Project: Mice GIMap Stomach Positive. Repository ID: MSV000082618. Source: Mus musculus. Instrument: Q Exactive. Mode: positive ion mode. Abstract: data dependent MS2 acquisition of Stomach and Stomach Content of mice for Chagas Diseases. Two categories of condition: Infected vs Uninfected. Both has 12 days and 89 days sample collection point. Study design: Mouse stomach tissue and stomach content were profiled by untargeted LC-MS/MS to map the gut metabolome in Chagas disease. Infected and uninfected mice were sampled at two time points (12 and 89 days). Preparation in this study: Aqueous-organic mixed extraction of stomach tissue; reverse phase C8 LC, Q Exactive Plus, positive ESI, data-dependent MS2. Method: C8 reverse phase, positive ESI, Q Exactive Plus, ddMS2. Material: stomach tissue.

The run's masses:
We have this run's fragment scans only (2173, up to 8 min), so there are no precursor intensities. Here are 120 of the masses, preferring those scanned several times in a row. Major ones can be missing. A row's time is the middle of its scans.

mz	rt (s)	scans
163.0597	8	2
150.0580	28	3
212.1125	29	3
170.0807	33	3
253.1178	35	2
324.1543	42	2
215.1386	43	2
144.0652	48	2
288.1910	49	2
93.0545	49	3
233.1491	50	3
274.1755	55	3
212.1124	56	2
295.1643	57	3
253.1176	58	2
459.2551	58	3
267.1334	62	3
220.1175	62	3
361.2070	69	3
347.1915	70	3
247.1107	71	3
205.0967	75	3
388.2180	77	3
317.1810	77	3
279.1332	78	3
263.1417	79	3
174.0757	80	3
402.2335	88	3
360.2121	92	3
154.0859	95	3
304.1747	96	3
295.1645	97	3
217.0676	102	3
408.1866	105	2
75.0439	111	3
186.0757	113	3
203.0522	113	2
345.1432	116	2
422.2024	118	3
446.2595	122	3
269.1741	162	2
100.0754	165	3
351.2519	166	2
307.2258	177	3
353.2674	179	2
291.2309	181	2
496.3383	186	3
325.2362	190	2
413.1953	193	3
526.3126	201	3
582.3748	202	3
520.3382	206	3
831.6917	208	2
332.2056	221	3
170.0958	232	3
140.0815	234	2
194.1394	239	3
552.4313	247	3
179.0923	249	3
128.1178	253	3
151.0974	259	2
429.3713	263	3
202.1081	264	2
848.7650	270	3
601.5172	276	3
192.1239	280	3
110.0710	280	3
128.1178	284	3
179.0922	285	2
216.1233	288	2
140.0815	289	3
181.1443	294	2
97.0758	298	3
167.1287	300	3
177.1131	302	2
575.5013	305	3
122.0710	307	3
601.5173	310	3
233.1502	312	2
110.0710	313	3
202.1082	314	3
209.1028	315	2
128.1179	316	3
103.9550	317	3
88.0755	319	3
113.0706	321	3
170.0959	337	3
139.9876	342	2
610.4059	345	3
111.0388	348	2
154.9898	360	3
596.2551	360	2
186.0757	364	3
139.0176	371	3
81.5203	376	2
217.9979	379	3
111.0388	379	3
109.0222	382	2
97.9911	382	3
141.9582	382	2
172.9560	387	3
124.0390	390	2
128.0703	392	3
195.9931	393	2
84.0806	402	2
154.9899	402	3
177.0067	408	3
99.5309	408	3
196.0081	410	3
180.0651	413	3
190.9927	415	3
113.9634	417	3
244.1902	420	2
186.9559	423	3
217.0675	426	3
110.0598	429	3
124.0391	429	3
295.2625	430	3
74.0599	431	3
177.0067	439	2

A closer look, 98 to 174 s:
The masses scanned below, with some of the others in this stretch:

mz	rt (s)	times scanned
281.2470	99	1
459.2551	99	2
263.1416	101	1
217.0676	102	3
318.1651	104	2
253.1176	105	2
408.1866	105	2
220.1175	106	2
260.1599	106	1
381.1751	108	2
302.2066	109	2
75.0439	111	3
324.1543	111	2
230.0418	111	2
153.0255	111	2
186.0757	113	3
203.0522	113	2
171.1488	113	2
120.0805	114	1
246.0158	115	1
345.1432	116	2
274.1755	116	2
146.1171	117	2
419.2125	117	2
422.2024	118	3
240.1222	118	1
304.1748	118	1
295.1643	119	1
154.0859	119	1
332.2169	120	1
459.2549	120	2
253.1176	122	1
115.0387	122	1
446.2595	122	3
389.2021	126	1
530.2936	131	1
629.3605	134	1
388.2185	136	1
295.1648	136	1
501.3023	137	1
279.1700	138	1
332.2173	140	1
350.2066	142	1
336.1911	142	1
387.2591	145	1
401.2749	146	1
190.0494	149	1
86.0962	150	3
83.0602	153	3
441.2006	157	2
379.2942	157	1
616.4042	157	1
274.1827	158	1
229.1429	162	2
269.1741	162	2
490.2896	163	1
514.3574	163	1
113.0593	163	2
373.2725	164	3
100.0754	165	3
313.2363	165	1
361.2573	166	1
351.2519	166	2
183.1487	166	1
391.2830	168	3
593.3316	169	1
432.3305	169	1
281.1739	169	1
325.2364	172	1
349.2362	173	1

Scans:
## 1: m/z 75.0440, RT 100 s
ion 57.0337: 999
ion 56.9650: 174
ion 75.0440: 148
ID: Ion C3H7O2+, likely [M+H]+ of C3H6O2; structure open. Estimated probability 0.98.
Fragment ions:
- 57.0337 C3H5O+
- 75.0440 precursor
Possible structures (probability):
- propionate, CCC(=O)O as [M+H]+ (0.21)
- Reuterin, O=CCCO as [M+H]+ (0.13)
- Hydroxyacetone, CC(=O)CO as [M+H]+ (0.11)
- Glycerol, OCC(O)CO as [M+H-H2O]+ (0.05)
- none of these (0.50)

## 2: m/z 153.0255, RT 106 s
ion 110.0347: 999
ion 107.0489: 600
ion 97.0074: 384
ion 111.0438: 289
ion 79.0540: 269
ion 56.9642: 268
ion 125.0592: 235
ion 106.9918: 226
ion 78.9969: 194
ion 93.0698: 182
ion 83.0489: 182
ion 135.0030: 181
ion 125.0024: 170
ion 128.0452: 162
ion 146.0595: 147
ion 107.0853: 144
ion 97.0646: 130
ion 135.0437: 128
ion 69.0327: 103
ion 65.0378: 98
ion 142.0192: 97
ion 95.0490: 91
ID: Small ions: 107.0489 C7H7O+, 79.0540 C6H7+. Formula: undetermined. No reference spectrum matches.

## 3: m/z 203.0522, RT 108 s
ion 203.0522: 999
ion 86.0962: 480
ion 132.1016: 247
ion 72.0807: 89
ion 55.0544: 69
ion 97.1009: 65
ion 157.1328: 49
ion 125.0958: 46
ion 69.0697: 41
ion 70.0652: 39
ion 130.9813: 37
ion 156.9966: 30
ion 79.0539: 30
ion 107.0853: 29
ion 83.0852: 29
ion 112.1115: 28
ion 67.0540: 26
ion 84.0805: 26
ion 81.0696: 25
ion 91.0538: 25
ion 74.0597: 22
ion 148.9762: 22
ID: Small ions: 91.0538 C7H7+, 79.0539 C6H7+. Formula: undetermined. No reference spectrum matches.

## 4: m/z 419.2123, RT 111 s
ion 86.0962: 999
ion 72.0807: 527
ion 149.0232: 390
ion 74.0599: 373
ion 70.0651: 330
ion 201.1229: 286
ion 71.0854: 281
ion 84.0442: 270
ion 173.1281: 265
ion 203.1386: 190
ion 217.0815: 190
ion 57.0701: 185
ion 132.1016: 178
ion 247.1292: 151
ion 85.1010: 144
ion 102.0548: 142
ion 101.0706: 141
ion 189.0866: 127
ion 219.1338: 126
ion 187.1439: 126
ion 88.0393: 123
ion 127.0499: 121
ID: Ion C17H31N4O8+, likely [M+H]+ of C17H30N4O8; structure open. Estimated probability 0.90.
Fragment ions:
- 57.0701 C4H9+
- 70.0651 C4H8N+
- 71.0854 C5H11+
- 72.0807 C4H10N+
- 74.0599 C3H8NO+
- 84.0442 C4H6NO+
- 85.1010 C6H13+
- 86.0962 C5H12N+
- 88.0393 C3H6NO2+
- 101.0706 C4H9N2O+
- 102.0548 C4H8NO2+
- 127.0499 C5H7N2O2+
- 132.1016 C6H14NO2+
- 149.0232 C8H5O3+
- 173.1281 C8H17N2O2+
- 187.1439 C9H19N2O2+
- 189.0866 C7H13N2O4+
- 201.1229 C9H17N2O3+
- 203.1386 C9H19N2O3+
- 217.0815 C8H13N2O5+
- 219.1338 C9H19N2O4+
- 247.1292 C10H19N2O5+

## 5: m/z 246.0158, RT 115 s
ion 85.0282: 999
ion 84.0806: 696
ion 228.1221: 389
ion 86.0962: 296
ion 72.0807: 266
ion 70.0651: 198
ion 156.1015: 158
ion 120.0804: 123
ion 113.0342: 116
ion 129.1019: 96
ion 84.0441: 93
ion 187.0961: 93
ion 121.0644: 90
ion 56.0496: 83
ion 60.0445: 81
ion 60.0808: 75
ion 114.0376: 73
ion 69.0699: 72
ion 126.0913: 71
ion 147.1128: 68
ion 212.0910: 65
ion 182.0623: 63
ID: Small ions: 113.0342 C4H5N2O2+, 85.0282 C4H5O2+, 84.0441 C4H6NO+, 70.0651 C4H8N+, 60.0445 C2H6NO+, 56.0496 C3H6N+. Formula: undetermined. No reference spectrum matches.

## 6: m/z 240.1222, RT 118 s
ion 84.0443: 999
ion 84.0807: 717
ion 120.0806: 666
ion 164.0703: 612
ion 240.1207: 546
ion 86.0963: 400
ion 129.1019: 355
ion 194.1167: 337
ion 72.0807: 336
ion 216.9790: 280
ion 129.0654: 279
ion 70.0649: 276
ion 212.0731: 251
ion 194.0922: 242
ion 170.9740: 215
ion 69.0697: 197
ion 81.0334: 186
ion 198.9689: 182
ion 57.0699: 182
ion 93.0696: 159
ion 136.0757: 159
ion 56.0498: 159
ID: Precursor loses CH2O2 to 194.1167. Formula candidates: C12H18NO4+ 0.82. Top candidate: [M+H]+ of C12H17NO4. Under C12H18NO4+: fragment formulas: 194.1167 C11H16NO2+, 164.0703 C9H10NO2+, 136.0757 C8H10NO+, 120.0806 C8H10N+, 93.0696 C7H9+, 86.0963 C5H12N+, 84.0807 C5H10N+, 84.0443 C4H6NO+, 81.0334 C5H5O+, 72.0807 C4H10N+, 70.0649 C4H8N+, 69.0697 C5H9+, 57.0699 C4H9+, 56.0498 C3H6N+. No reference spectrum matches.

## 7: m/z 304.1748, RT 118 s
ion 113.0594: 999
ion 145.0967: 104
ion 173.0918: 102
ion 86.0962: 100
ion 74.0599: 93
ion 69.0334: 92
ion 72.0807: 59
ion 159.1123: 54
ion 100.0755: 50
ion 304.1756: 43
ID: Tentatively C=C(C)C(=O)OCCOCCOCCOC(=O)C(=C)C (C14H22O6, [M+NH4]+). Estimated probability 0.70.
Fragment ions:
- 69.0334 C4H5O+
- 113.0594 C6H9O2+
- 304.1756 precursor
Possible structures for C14H22O6 [M+NH4]+ (probability):
- C=C(C)C(=O)OCCOCCOCCOC(=O)C(=C)C (0.70)
- none of these (0.30)

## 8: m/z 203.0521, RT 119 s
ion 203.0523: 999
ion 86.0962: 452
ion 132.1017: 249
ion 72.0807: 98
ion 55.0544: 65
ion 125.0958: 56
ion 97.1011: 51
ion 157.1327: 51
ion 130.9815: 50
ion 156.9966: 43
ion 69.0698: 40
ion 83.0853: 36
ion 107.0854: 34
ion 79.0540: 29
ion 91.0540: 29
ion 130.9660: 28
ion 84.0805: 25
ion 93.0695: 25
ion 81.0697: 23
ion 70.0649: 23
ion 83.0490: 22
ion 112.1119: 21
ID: Small ions: 91.0540 C7H7+, 79.0540 C6H7+. Formula: undetermined. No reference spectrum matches.

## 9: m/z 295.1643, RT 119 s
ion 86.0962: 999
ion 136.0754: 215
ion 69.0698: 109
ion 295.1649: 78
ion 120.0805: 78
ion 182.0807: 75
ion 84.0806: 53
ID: [M+H]+ of C15H22N2O4; a weak lead is H-Leu-Tyr-OH, CC(C)CC(N)C(=O)NC(Cc1ccc(O)cc1)C(=O)O or something close to it. Estimated probability 0.54. Likely class: Carboxylic acids and derivatives.
Fragment ions:
- 69.0698 C5H9+
- 84.0806 C5H10N+
- 86.0962 C5H12N+
- 120.0805 C8H10N+
- 136.0754 C8H10NO+
- 182.0807 C9H12NO3+
- 295.1649 precursor

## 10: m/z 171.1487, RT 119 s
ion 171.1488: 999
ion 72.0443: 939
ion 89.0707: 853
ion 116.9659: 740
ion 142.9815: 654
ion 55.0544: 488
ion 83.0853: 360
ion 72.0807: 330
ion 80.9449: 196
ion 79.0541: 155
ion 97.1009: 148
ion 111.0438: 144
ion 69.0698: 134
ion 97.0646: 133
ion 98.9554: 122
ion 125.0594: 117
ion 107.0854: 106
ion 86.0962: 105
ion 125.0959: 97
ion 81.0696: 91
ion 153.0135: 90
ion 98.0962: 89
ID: Ion C9H19N2O+, likely [M+H]+ of C9H18N2O; structure open. Estimated probability 0.83.
Fragment ions:
- 55.0544 C4H7+
- 69.0698 C5H9+
- 72.0443 C3H6NO+
- 72.0807 C4H10N+
- 79.0541 C6H7+
- 81.0696 C6H9+
- 83.0853 C6H11+
- 86.0962 C5H12N+
- 89.0707 C3H9N2O+
- 97.0646 C6H9O+
- 97.1009 C7H13+
- 98.0962 C6H12N+
- 107.0854 C8H11+
- 125.0959 C8H13O+
- 171.1488 precursor
Possible structures for C9H18N2O [M+H]+ (probability):
- 3-Cyclohexyl-1,1-dimethylurea, CN(C)C(=O)NC1CCCCC1 (0.15)
- none of these (0.85)

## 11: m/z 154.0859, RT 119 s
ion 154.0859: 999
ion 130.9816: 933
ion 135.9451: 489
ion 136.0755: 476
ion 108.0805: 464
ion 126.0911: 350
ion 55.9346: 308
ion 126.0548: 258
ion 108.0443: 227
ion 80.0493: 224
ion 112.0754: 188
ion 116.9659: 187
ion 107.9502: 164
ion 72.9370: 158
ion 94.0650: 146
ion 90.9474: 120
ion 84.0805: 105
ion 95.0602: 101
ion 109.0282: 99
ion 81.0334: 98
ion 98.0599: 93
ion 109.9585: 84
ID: Ion formula C8H12NO2+; adduct and structure open. Estimated probability 0.99.
Fragment ions:
- 80.0493 C5H6N+
- 81.0334 C5H5O+
- 84.0805 C5H10N+
- 94.0650 C6H8N+
- 98.0599 C5H8NO+
- 108.0443 C6H6NO+
- 108.0805 C7H10N+
- 109.0282 C6H5O2+
- 112.0754 C6H10NO+
- 126.0548 C6H8NO2+
- 126.0911 C7H12NO+
- 136.0755 C8H10NO+
- 154.0859 precursor
Possible structures for C8H13NO3 [M+H-H2O]+ (probability):
- 4-oxo-4-pyrrolidin-2-ylbutanoic acid, O=C(O)CCC(=O)C1CCCN1 (0.10)
- none of these (0.90)

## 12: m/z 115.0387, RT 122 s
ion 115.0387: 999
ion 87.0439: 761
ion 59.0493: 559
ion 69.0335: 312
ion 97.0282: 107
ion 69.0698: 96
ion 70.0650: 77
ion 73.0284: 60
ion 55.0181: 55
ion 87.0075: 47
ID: Precursor loses H2O to 97.0282, CO to 87.0439, CH2O2 to 69.0335. Small ions: 97.0282 C5H5O2+, 87.0439 C4H7O2+, 87.0075 C3H3O3+, 73.0284 C3H5O2+, 69.0335 C4H5O+, 59.0493 C3H7O+, 55.0181 C3H3O+. Formula: undetermined. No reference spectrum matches.

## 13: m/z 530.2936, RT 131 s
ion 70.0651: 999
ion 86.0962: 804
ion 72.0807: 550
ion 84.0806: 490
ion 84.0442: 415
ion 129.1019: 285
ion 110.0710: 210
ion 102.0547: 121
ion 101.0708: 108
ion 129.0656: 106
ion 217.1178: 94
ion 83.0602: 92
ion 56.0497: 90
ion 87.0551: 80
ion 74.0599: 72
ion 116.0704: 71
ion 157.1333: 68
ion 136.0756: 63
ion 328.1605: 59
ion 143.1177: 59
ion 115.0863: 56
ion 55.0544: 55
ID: Ion C22H40N7O8+, likely [M+H]+ of C22H39N7O8; structure open. A better scan would help confirm this. Estimated probability 0.79.
Fragment ions:
- 55.0544 C4H7+
- 56.0497 C3H6N+
- 70.0651 C4H8N+
- 72.0807 C4H10N+
- 74.0599 C3H8NO+
- 83.0602 C4H7N2+
- 84.0442 C4H6NO+
- 84.0806 C5H10N+
- 86.0962 C5H12N+
- 87.0551 C3H7N2O+
- 101.0708 C4H9N2O+
- 102.0547 C4H8NO2+
- 110.0710 C5H8N3+
- 115.0863 C5H11N2O+
- 116.0704 C5H10NO2+
- 129.0656 C5H9N2O2+
- 129.1019 C6H13N2O+
- 136.0756 C8H10NO+
- 143.1177 C7H15N2O+
- 157.1333 C8H17N2O+
- 217.1178 C9H17N2O4+
- 328.1605 C13H22N5O5+

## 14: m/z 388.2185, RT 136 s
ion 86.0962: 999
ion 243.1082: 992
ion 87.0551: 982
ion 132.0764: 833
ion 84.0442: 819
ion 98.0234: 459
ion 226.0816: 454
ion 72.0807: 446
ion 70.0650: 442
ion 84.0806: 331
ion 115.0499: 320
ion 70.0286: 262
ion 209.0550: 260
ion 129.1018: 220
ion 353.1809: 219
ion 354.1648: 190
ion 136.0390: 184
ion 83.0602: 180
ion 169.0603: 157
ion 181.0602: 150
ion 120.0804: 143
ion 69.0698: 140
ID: Tentative composition C16H30N5O6+. Estimated probability 0.79.
Fragment ions:
- 69.0698 C5H9+
- 70.0286 C3H4NO+
- 70.0650 C4H8N+
- 72.0807 C4H10N+
- 83.0602 C4H7N2+
- 84.0442 C4H6NO+
- 84.0806 C5H10N+
- 86.0962 C5H12N+
- 87.0551 C3H7N2O+
- 98.0234 C4H4NO2+
- 115.0499 C4H7N2O2+
- 120.0804 C8H10N+
- 129.1018 C6H13N2O+
- 132.0764 C4H10N3O2+
- 136.0390 C7H6NO2+
- 169.0603 C7H9N2O3+
- 181.0602 C8H9N2O3+
- 209.0550 C9H9N2O4+
- 226.0816 C9H12N3O4+
- 243.1082 C9H15N4O4+
- 353.1809 C16H25N4O5+
Possible structures for C16H29N5O6 [M+H]+ (probability):
- Leu-Gln-Gln, CC(C)CC(N)C(=O)NC(CCC(N)=O)C(=O)NC(CCC(N)=O)C(=O)O (0.08)
- CCC(C)C(NC(=O)C(CCC(N)=O)NC(=O)C(N)CC(N)=O)C(=O)OC (in silico) (0.04)
- COC(=O)C(CC(C)C)NC(=O)C(CCC(N)=O)NC(=O)C(N)CC(N)=O (in silico) (0.03)
- none of these (0.85)

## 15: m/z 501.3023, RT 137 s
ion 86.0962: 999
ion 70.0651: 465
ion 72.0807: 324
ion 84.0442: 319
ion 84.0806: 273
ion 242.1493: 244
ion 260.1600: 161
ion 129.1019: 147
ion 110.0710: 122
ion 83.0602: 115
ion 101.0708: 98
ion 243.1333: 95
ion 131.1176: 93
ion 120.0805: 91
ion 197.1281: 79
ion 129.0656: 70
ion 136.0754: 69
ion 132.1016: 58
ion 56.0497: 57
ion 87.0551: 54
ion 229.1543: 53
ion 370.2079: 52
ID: Tentative composition C22H41N6O7+. Estimated probability 0.67.
Fragment ions:
- 56.0497 C3H6N+
- 70.0651 C4H8N+
- 72.0807 C4H10N+
- 83.0602 C4H7N2+
- 84.0442 C4H6NO+
- 84.0806 C5H10N+
- 86.0962 C5H12N+
- 87.0551 C3H7N2O+
- 101.0708 C4H9N2O+
- 110.0710 C5H8N3+
- 120.0805 C8H10N+
- 129.0656 C5H9N2O2+
- 129.1019 C6H13N2O+
- 131.1176 C6H15N2O+
- 132.1016 C6H14NO2+
- 136.0754 C8H10NO+
- 197.1281 C10H17N2O2+
- 229.1543 C11H21N2O3+
- 242.1493 C11H20N3O3+
- 243.1333 C11H19N2O4+
- 260.1600 C11H22N3O4+
- 370.2079 C16H28N5O5+

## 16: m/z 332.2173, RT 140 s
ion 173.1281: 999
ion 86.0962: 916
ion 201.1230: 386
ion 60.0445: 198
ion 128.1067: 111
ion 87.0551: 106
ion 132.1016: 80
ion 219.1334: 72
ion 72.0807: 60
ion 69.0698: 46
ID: Ion C15H30N3O5+, likely [M+H]+ of C15H29N3O5; structure open. Estimated probability 0.99. Likely class: Carboxylic acids and derivatives.
Fragment ions:
- 60.0445 C2H6NO+
- 69.0698 C5H9+
- 72.0807 C4H10N+
- 86.0962 C5H12N+
- 87.0551 C3H7N2O+
- 128.1067 C7H14NO+
- 132.1016 C6H14NO2+
- 173.1281 C8H17N2O2+
- 201.1230 C9H17N2O3+
- 219.1334 C9H19N2O4+
Possible structures for C15H29N3O5 [M+H]+ (probability):
- Ser-Ile-Ile, CCC(C)C(NC(=O)C(NC(=O)C(N)CO)C(C)CC)C(=O)O (0.16)
- Ser-Ile-Leu, CCC(C)C(NC(=O)C(N)CO)C(=O)NC(CC(C)C)C(=O)O (0.10)
- Ser-Leu-Leu, CC(C)CC(NC(=O)C(CC(C)C)NC(=O)C(N)CO)C(=O)O (0.04)
- Ser-Leu-Ile, CCC(C)C(NC(=O)C(CC(C)C)NC(=O)C(N)CO)C(=O)O (0.04)
- none of these (0.66)

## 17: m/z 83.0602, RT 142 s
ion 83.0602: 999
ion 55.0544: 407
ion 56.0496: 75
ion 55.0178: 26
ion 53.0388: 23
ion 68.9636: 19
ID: Ion C4H7N2+, likely [M+H]+ of C4H6N2; structure open.

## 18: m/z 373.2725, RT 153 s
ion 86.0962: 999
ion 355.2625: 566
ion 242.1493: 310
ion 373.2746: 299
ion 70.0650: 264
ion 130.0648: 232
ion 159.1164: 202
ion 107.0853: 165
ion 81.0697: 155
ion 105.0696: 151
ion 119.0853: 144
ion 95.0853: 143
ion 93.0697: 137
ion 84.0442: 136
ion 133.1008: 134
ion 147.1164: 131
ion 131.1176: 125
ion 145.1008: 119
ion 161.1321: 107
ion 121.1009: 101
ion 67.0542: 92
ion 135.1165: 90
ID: Precursor loses H2O to 355.2625. Small ions: 161.1321 C12H17+, 159.1164 C12H15+, 147.1164 C11H15+, 145.1008 C11H13+, 135.1165 C10H15+, 133.1008 C10H13+, 131.1176 C6H15N2O+, 130.0648 C9H8N+, 121.1009 C9H13+, 119.0853 C9H11+, 107.0853 C8H11+, 105.0696 C8H9+, 95.0853 C7H11+, 93.0697 C7H9+, 86.0962 C5H12N+, 84.0442 C4H6NO+, 81.0697 C6H9+, 70.0650 C4H8N+, 67.0542 C5H7+. Formula: undetermined. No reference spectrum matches.

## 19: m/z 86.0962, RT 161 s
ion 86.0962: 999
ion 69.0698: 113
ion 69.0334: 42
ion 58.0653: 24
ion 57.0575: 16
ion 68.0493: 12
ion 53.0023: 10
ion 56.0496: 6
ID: Ion C5H12N+, likely [M+H]+ of C5H11N; structure open. Estimated probability 0.80.
Fragment ions:
- 56.0496 C3H6N+
- 58.0653 C3H8N+
- 69.0698 C5H9+
- 86.0962 precursor
Possible structures for C5H11N [M+H]+ (probability):
- pentan-2-imine, CCCC(C)=N (0.15)
- Piperidine, C1CCNCC1 (0.10)
- none of these (0.75)

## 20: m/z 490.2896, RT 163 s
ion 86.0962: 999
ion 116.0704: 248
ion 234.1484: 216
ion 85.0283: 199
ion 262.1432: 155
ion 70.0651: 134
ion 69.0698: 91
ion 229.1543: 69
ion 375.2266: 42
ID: Ion C26H40N3O6+, likely [M+H]+ of C26H39N3O6; structure open. Estimated probability 0.85. Likely class: Carboxylic acids and derivatives.
Fragment ions:
- 69.0698 C5H9+
- 70.0651 C4H8N+
- 85.0283 C4H5O2+
- 86.0962 C5H12N+
- 116.0704 C5H10NO2+
- 229.1543 C11H21N2O3+
- 234.1484 C14H20NO2+
- 262.1432 C15H20NO3+
- 375.2266 C21H31N2O4+

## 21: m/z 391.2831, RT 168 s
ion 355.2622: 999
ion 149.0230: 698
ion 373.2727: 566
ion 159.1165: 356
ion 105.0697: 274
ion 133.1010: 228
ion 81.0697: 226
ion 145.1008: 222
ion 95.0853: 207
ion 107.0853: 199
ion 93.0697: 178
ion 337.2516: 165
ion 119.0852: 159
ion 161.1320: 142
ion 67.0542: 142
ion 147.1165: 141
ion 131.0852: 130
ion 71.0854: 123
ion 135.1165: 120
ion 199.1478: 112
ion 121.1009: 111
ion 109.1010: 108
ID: Likely 12-Ketolithocholic acid, CC(CCC(=O)O)C1CCC2C3CCC4CC(O)CCC4(C)C3CC(=O)C12C or a close isomer (C24H38O4, [M+H]+). Estimated probability 0.74.
Fragment ions:
- 67.0542 C5H7+
- 71.0854 C5H11+
- 81.0697 C6H9+
- 93.0697 C7H9+
- 95.0853 C7H11+
- 105.0697 C8H9+
- 107.0853 C8H11+
- 109.1010 C8H13+
- 119.0852 C9H11+
- 121.1009 C9H13+
- 131.0852 C10H11+
- 133.1010 C10H13+
- 135.1165 C10H15+
- 145.1008 C11H13+
- 147.1165 C11H15+
- 149.0230 C8H5O3+
- 159.1165 C12H15+
- 161.1320 C12H17+
- 199.1478 C15H19+
- 337.2516 C24H33O+
- 355.2622 C24H35O2+
- 373.2727 C24H37O3+
Possible structures for C24H38O4 [M+H]+ (probability):
- 12-Ketolithocholic acid, CC(CCC(=O)O)C1CCC2C3CCC4CC(O)CCC4(C)C3CC(=O)C12C (0.28)
- 3beta-Hydroxy-11-oxo-5beta-cholan-24-oic Acid, CC(CCC(=O)O)C1CCC2C3CCC4CC(O)CCC4(C)C3C(=O)CC12C (0.12)
- 3alpha,7beta-Dihydroxy-5beta-chol-22-en-24-oic Acid, CC(C=CC(=O)O)C1CCC2C3C(O)CC4CC(O)CCC4(C)C3CCC12C (0.06)
- 7beta-Hydroxy-12-oxo-5beta-cholan-24-oic Acid, CC(CCC(=O)O)C1CCC2C3C(O)CC4CCCCC4(C)C3CC(=O)C12C (0.05)
- none of these (0.49)

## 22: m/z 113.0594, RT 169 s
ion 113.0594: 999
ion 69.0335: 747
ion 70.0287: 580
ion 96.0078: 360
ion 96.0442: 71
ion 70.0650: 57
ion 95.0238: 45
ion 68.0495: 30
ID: Ion formula C6H9O2+; adduct and structure open.

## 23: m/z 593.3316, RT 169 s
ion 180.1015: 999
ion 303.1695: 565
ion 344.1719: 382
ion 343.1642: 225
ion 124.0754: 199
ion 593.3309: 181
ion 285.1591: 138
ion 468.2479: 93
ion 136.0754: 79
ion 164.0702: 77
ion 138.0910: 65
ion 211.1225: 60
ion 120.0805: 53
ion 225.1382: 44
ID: [M+H]+ of C33H44N4O6, probably Urobilinogen, CCC1=C(C)C(Cc2[nH]c(Cc3[nH]c(CC4NC(=O)C(C)=C4CC)c(C)c3CCC(=O)O)c(CCC(=O)O)c2C)NC1=O. Estimated probability 0.70.
Fragment ions:
- 120.0805 C8H10N+
- 124.0754 C7H10NO+
- 136.0754 C8H10NO+
- 138.0910 C8H12NO+
- 164.0702 C9H10NO2+
- 180.1015 C10H14NO2+
- 211.1225 C14H15N2+
- 225.1382 C15H17N2+
- 285.1591 C17H21N2O2+
- 303.1695 C17H23N2O3+
- 343.1642 C19H23N2O4+
- 344.1719 C19H24N2O4+•
- 468.2479 C26H34N3O5+
- 593.3309 precursor
Possible structures for C33H44N4O6 [M+H]+ (probability):
- Urobilinogen, CCC1=C(C)C(Cc2[nH]c(Cc3[nH]c(CC4NC(=O)C(C)=C4CC)c(C)c3CCC(=O)O)c(CCC(=O)O)c2C)NC1=O (0.70)
- CCC1=C(C)C(Cc2[nH]c(Cc3[nH]c(CC4NC(=O)C(CC)=C4C)c(C)c3CCC(=O)O)c(CCC(=O)O)c2C)NC1=O (0.06)
- none of these (0.24)

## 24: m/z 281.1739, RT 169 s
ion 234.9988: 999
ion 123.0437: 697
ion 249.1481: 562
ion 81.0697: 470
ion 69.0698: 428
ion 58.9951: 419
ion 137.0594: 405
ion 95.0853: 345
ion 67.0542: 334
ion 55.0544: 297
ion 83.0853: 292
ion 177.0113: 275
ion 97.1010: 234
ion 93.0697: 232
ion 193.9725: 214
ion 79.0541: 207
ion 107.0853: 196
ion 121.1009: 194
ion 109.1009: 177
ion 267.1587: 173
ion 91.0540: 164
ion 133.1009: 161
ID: Tentative composition C16H25O4+. Estimated probability 0.87.
Fragment ions:
- 55.0544 C4H7+
- 67.0542 C5H7+
- 69.0698 C5H9+
- 79.0541 C6H7+
- 81.0697 C6H9+
- 83.0853 C6H11+
- 91.0540 C7H7+
- 93.0697 C7H9+
- 95.0853 C7H11+
- 97.1010 C7H13+
- 107.0853 C8H11+
- 109.1009 C8H13+
- 121.1009 C9H13+
- 123.0437 C7H7O2+
- 133.1009 C10H13+
- 137.0594 C8H9O2+
- 249.1481 C15H21O3+
- 267.1587 C15H23O4+

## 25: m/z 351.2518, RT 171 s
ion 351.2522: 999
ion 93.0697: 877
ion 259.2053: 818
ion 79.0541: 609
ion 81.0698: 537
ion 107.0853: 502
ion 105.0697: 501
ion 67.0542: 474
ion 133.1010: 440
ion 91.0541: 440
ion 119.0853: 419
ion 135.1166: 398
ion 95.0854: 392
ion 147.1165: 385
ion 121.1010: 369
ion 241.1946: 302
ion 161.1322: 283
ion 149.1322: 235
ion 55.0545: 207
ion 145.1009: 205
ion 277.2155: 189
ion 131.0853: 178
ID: Ion C21H35O4+, likely [M+H]+ of C21H34O4; structure open. Estimated probability 0.93.
Fragment ions:
- 55.0545 C4H7+
- 67.0542 C5H7+
- 79.0541 C6H7+
- 81.0698 C6H9+
- 91.0541 C7H7+
- 93.0697 C7H9+
- 95.0854 C7H11+
- 105.0697 C8H9+
- 107.0853 C8H11+
- 119.0853 C9H11+
- 121.1010 C9H13+
- 131.0853 C10H11+
- 133.1010 C10H13+
- 135.1166 C10H15+
- 145.1009 C11H13+
- 147.1165 C11H15+
- 149.1322 C11H17+
- 161.1322 C12H17+
- 241.1946 C18H25+
- 259.2053 C18H27O+
- 277.2155 C18H29O2+
- 351.2522 precursor

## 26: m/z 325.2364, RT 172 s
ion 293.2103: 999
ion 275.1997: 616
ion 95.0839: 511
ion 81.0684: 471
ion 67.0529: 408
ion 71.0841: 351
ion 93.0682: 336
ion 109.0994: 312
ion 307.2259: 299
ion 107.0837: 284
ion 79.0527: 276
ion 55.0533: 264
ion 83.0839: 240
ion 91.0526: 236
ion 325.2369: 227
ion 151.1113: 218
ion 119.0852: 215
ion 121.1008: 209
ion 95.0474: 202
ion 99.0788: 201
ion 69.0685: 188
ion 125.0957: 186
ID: Ion formula C19H33O4+; adduct and structure open. A better scan would help confirm this.

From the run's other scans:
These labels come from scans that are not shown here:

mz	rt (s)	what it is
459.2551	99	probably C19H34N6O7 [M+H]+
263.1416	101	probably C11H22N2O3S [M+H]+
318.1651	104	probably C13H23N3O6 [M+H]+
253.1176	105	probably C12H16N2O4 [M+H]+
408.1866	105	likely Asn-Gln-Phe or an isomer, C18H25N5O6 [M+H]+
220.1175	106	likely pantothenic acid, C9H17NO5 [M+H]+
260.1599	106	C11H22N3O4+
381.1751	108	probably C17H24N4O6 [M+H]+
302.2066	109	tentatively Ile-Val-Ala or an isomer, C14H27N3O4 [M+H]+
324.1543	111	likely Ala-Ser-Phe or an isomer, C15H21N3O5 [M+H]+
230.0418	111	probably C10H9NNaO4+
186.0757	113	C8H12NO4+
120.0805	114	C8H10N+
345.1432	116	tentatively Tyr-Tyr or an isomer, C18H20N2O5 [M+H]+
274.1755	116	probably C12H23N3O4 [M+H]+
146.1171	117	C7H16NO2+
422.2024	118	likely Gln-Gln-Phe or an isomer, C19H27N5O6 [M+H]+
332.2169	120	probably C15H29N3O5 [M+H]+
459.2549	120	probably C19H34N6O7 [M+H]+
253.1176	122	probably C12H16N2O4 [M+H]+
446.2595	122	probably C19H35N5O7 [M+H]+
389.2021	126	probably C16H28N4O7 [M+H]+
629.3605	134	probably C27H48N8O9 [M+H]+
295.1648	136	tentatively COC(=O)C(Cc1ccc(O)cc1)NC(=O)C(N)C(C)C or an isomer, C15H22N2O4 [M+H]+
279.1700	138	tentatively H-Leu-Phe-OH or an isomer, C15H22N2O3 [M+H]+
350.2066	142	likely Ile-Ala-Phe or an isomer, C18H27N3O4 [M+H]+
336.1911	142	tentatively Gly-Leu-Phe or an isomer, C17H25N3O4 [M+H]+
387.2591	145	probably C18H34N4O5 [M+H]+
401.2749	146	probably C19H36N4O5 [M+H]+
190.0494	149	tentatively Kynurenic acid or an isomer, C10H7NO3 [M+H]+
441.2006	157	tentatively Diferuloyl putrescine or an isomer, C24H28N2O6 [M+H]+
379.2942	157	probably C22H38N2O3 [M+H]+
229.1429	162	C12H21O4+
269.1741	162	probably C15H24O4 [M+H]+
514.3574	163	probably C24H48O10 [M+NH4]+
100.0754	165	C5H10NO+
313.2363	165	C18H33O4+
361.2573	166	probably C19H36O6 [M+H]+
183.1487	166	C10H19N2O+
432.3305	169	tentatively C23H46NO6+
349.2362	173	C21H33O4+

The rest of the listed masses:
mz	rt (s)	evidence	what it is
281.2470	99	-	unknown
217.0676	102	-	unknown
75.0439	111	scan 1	probably C3H6O2 [M+H]+
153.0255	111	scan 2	unknown
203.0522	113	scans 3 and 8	unknown
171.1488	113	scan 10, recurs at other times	probably C9H18N2O [M+H]+ (perhaps background, or a peak's tail)
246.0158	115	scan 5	unknown
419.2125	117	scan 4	probably C17H30N4O8 [M+H]+
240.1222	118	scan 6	unknown
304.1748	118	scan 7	tentatively C=C(C)C(=O)OCCOCCOCCOC(=O)C(=C)C, C14H22O6 [M+NH4]+, usually a lab contaminant
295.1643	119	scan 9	tentatively H-Leu-Tyr-OH or an isomer, C15H22N2O4 [M+H]+
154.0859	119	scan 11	C8H12NO2+
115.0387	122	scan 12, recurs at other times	unknown (perhaps background, or a peak's tail)
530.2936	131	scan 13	probably C22H39N7O8 [M+H]+
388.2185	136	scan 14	tentatively C16H30N5O6+
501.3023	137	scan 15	tentatively C22H41N6O7+
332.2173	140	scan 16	probably C15H29N3O5 [M+H]+
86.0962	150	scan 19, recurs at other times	probably C5H11N [M+H]+ (perhaps background, or a peak's tail)
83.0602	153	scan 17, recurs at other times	probably C4H6N2 [M+H]+ (perhaps background, or a peak's tail)
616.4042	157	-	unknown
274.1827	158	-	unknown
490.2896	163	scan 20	probably C26H39N3O6 [M+H]+
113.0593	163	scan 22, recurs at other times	probably C6H9O2+ (perhaps background, or a peak's tail)
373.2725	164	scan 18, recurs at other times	unknown (perhaps background, or a peak's tail)
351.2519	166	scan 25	probably C21H34O4 [M+H]+
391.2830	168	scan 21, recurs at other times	likely 12-Ketolithocholic acid or an isomer, C24H38O4 [M+H]+ (perhaps background, or a peak's tail)
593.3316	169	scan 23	likely Urobilinogen, C33H44N4O6 [M+H]+
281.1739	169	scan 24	tentatively C16H25O4+
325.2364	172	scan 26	probably C19H33O4+